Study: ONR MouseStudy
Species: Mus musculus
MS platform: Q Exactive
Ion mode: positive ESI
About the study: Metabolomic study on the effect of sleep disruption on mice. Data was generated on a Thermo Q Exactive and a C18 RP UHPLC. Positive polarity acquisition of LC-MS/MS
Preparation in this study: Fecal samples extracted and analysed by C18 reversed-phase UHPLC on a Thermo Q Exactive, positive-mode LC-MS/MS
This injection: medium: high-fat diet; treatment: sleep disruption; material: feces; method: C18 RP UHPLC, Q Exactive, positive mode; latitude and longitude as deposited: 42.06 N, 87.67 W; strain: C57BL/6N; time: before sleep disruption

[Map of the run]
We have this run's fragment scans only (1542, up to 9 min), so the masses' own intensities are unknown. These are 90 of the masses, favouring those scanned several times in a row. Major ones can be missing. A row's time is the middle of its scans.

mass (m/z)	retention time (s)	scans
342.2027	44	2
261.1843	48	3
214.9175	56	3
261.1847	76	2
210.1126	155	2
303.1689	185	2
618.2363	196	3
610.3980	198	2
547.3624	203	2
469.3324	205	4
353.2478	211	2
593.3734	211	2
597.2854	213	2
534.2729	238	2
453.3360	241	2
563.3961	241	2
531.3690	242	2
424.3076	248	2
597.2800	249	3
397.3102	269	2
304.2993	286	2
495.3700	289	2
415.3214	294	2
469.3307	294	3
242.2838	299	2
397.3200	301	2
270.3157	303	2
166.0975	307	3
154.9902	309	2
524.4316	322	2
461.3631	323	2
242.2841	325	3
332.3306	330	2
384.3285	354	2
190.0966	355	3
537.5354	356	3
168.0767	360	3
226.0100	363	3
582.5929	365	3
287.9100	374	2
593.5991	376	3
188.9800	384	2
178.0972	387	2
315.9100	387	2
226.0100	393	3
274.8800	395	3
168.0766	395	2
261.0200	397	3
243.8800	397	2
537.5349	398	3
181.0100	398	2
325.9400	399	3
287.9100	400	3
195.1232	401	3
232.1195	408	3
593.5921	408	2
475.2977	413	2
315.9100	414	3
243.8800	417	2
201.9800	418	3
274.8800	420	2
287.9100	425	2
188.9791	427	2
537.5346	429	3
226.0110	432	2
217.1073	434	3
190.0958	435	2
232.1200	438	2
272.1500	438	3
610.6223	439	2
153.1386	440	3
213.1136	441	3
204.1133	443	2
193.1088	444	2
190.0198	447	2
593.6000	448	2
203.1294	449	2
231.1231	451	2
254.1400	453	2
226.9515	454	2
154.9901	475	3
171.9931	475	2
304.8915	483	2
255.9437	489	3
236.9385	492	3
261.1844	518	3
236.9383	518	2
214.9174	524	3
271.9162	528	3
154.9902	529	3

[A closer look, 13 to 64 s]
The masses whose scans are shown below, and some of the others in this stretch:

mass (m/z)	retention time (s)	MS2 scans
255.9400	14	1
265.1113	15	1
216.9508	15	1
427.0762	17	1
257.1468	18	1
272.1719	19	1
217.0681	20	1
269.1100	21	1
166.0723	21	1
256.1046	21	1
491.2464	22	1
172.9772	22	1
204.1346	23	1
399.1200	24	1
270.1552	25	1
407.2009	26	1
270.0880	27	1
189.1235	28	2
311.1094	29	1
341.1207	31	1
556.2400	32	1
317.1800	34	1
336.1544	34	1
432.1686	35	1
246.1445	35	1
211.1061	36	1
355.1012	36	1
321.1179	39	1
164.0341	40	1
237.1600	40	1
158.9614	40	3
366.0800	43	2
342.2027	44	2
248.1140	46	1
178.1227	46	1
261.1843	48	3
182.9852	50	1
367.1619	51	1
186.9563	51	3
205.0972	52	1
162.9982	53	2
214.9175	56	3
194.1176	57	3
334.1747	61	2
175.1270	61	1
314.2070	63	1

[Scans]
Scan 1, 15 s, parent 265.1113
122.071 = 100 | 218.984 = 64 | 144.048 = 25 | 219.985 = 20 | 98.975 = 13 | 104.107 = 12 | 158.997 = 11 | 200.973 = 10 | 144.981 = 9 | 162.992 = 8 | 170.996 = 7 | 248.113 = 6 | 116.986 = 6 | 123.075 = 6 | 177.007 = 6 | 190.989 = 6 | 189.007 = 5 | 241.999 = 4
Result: Ion formula C12H17N4OS+; adduct and structure open.

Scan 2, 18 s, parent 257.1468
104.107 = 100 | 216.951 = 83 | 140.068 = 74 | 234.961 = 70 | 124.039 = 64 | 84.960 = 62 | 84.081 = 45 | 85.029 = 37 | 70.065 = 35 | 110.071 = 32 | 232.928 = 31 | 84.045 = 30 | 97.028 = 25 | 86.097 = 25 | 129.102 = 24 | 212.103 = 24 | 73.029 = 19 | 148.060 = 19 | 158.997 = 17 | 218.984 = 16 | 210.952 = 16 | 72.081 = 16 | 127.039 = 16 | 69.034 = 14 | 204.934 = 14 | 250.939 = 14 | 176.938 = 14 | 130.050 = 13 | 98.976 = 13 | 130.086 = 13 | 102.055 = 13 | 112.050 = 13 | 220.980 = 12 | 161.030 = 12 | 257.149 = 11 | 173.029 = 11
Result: Fragments with one fitting formula: 104.107 C5H14NO+, 102.055 C4H8NO2+, 86.097 C5H12N+, 84.081 C5H10N+, 73.029 C3H5O2+, 72.081 C4H10N+, 70.065 C4H8N+. No confident formula. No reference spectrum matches.

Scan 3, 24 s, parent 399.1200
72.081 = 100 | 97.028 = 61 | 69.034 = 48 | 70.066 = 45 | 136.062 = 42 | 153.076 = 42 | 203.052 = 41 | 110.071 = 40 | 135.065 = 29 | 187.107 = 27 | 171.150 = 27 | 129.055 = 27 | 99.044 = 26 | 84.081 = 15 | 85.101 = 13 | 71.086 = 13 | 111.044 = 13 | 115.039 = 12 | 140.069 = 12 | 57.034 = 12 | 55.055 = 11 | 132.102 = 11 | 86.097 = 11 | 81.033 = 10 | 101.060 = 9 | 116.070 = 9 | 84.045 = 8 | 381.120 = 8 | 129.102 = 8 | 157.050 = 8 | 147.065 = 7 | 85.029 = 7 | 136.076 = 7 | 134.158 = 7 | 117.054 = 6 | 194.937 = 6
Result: Fragments with one fitting formula: 171.150 C9H19N2O+, 117.054 C5H9O3+, 116.070 C5H10NO2+, 115.039 C5H7O3+, 111.044 C6H7O2+, 86.097 C5H12N+, 85.101 C6H13+, 85.029 C4H5O2+, 84.081 C5H10N+, 84.045 C4H6NO+, 72.081 C4H10N+, 71.086 C5H11+, 70.066 C4H8N+, 69.034 C4H5O+, 57.034 C3H5O+, 55.055 C4H7+. No confident formula. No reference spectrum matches.

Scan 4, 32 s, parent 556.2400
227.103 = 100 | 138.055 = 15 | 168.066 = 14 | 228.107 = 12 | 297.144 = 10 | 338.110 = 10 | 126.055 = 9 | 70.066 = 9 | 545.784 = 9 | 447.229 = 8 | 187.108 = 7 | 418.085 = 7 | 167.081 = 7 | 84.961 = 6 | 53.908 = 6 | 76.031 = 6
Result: Fragments with one fitting formula: 168.066 C8H10NO3+, 70.066 C4H8N+. No confident formula. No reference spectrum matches.

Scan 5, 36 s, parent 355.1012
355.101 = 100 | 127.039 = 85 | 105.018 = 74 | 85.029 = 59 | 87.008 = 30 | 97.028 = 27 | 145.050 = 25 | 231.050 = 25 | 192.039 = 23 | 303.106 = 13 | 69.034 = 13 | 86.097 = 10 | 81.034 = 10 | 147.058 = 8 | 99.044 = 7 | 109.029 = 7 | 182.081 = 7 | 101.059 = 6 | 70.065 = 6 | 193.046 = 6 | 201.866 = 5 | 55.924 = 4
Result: Fragments with one fitting formula: 105.018 C3H5O4+, 87.008 C3H3O3+, 86.097 C5H12N+, 85.029 C4H5O2+, 70.065 C4H8N+, 69.034 C4H5O+. Ranked ion formulas (unconfirmed): C10H20N4O8P+, score 0.16. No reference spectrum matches.

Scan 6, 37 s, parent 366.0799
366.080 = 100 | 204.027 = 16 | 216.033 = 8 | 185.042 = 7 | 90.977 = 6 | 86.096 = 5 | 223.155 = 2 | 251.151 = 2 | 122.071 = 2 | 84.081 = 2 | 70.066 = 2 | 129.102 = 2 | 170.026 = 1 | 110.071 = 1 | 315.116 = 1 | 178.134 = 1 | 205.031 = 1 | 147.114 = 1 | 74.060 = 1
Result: Neutral losses: C6H10O5 to 204.027. Fragments with one fitting formula: 122.071 C6H8N3+, 110.071 C5H8N3+, 86.096 C5H12N+, 84.081 C5H10N+, 74.060 C3H8NO+, 70.066 C4H8N+. No confident formula. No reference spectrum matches.

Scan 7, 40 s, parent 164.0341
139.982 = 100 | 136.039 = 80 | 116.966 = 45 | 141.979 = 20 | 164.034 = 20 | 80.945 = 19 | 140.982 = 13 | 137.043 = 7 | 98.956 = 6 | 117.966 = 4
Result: Ion formula probably C8H6NO3+. Much of the strong signal is not assigned to this ion.

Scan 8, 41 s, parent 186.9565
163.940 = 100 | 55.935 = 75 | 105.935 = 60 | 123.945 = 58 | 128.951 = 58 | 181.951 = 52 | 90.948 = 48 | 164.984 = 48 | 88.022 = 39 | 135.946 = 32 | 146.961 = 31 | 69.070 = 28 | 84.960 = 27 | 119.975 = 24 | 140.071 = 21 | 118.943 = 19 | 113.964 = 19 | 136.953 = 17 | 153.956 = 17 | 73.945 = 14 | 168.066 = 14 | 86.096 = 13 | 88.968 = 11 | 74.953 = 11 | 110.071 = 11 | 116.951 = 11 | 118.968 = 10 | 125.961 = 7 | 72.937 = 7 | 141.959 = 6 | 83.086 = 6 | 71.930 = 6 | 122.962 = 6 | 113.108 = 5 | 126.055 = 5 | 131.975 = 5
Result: Reads as inorganic or metal-containing ion. Estimated probability 0.80.

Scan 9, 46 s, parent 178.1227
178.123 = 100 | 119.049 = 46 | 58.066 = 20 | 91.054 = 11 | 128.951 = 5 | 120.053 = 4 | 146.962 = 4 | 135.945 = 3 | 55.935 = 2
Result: Tentatively trimethyl(phenacyl)azanium, C[N+](C)(C)CC(=O)c1ccccc1 or a related isomer (C11H16NO, [M]+). Estimated probability 0.51.
Annotated peaks: 58.066: C3H8N+ loss of C8H8O; 91.054: C7H7+ loss of C4H9NO; 119.049: C8H7O+ loss of C3H9N; 178.123: C11H16NO+ precursor
Chance of each structure for C11H16NO [M]+: trimethyl(phenacyl)azanium, C[N+](C)(C)CC(=O)c1ccccc1, p=22%; something else, p=78%

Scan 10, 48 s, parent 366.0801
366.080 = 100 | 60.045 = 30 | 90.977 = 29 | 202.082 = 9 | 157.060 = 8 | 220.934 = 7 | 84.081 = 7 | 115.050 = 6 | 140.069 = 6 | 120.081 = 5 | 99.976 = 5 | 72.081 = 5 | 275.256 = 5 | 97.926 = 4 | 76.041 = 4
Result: Fragments with one fitting formula: 157.060 C6H9N2O3+, 120.081 C8H10N+, 84.081 C5H10N+, 72.081 C4H10N+, 60.045 C2H6NO+. No confident formula. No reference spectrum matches.

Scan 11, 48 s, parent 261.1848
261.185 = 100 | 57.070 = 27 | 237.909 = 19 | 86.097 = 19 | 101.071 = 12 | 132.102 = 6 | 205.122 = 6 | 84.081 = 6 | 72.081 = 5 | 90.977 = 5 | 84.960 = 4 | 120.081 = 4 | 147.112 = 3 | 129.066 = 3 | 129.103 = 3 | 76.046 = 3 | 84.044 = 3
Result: Neutral losses: C4H8 to 205.122. Fragments with one fitting formula: 86.097 C5H12N+, 84.081 C5H10N+, 72.081 C4H10N+, 57.070 C4H9+. No confident formula. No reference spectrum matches.

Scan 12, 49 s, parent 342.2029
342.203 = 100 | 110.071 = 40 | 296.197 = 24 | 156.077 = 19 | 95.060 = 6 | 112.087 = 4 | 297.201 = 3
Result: Likely formula C16H27N3O5 ([M+H]+, ion C16H28N3O5+). Estimated probability 0.88. Class: Carboxylic acids and derivatives.
Annotated peaks: 95.060: C5H7N2+; 110.071: C5H8N3+; 112.087: C5H10N3+; 156.077: C6H10N3O2+ loss of C10H18O3; 296.197: C15H26N3O3+ loss of CH2O2; 342.203: C16H28N3O5+ precursor
Chance of each structure for C16H27N3O5 [M+H]+: O=C(CC(O)CCCCCCCO)NC(Cc1cnc[nH]1)C(=O)O (in silico), p=16%; something else, p=84%

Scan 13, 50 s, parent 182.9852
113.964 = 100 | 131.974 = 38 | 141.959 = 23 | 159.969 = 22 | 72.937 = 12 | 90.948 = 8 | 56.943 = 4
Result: Reads as inorganic or metal-containing ion. Estimated probability 0.80.

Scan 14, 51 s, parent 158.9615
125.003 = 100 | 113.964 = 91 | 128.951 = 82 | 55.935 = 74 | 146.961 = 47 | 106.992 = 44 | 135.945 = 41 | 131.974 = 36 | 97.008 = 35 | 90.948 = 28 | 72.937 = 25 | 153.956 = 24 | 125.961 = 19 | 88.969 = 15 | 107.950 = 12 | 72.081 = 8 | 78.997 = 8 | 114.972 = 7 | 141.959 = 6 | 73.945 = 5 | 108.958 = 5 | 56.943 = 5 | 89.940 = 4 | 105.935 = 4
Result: Reads as salt cluster ion. Estimated probability 0.80.

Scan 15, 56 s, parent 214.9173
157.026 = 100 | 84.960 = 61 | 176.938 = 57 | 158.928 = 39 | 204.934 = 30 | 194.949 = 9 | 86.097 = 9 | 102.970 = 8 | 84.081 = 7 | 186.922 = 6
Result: Reads as inorganic or metal-containing ion. Estimated probability 0.80.

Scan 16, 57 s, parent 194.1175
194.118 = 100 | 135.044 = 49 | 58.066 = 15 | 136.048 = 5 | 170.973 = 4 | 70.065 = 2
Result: Likely formula C11H16NO2 ([M]+, ion C11H16NO2+). Estimated probability 0.86.
Annotated peaks: 58.066: C3H8N+ loss of C8H8O2; 70.065: C4H8N+ loss of C7H8O2; 135.044: C8H7O2+ loss of C3H9N; 194.118: C11H16NO2+ precursor
Chance of each structure for C11H16NO2 [M]+: (4-carboxyphenyl)methyl-trimethylazanium, C[N+](C)(C)Cc1ccc(C(=O)O)cc1, p=56%; (3-carboxyphenyl)methyl-trimethylazanium, C[N+](C)(C)Cc1cccc(C(=O)O)c1, p=6%; something else, p=38%

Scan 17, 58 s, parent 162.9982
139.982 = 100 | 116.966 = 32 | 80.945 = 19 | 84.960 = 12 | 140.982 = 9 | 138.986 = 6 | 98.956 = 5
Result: Reads as inorganic or metal-containing ion. Estimated probability 0.80.

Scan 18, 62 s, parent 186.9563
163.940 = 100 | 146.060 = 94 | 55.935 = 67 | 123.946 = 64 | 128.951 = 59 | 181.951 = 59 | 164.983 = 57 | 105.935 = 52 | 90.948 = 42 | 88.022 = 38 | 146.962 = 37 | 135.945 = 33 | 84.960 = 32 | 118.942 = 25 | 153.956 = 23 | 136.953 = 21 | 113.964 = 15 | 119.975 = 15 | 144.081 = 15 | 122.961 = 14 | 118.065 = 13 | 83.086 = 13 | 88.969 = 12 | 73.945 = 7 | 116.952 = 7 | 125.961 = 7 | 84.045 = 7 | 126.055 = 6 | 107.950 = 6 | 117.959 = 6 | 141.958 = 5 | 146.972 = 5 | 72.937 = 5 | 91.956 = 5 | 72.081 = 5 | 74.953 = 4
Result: Reads as inorganic or metal-containing ion. Estimated probability 0.80.

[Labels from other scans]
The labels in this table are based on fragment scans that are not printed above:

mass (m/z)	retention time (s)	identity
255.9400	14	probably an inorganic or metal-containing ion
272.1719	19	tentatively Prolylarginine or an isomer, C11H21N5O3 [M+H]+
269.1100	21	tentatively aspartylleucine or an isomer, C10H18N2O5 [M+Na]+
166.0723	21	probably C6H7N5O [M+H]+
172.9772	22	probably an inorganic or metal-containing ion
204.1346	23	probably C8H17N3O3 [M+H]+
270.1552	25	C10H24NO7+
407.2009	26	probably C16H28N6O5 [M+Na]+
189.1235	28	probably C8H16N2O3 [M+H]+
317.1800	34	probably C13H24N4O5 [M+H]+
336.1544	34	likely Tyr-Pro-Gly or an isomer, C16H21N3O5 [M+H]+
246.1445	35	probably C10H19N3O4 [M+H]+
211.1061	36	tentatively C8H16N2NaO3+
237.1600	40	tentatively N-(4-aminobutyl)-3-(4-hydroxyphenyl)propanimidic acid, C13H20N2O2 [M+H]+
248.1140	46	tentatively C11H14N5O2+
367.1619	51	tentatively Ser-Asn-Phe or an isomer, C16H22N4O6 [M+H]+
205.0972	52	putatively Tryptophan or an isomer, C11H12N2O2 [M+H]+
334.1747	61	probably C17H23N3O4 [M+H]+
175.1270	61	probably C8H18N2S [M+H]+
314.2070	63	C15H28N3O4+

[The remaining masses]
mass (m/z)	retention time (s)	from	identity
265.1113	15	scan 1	probably C12H17N4OS+
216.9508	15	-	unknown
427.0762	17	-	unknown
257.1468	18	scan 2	unknown
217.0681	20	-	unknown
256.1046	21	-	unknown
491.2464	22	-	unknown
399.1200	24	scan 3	unknown
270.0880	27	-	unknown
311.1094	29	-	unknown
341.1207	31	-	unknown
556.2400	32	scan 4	unknown
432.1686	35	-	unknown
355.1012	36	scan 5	unknown
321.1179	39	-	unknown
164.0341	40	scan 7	tentatively C8H6NO3+ (the spectrum may be mixed)
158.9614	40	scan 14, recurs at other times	probably a salt cluster ion (perhaps background, or a peak's tail)
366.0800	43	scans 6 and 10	unknown
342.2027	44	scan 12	probably C16H27N3O5 [M+H]+
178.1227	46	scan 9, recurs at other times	tentatively trimethyl(phenacyl)azanium or an isomer, C11H16NO [M]+ (perhaps background, or a peak's tail)
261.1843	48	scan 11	unknown
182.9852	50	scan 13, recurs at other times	probably an inorganic or metal-containing ion (perhaps background, or a peak's tail)
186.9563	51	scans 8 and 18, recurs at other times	probably an inorganic or metal-containing ion (perhaps background, or a peak's tail)
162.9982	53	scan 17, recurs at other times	probably an inorganic or metal-containing ion (perhaps background, or a peak's tail)
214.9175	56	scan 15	probably an inorganic or metal-containing ion
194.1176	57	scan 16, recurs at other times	probably C11H16NO2 [M]+ (perhaps background, or a peak's tail)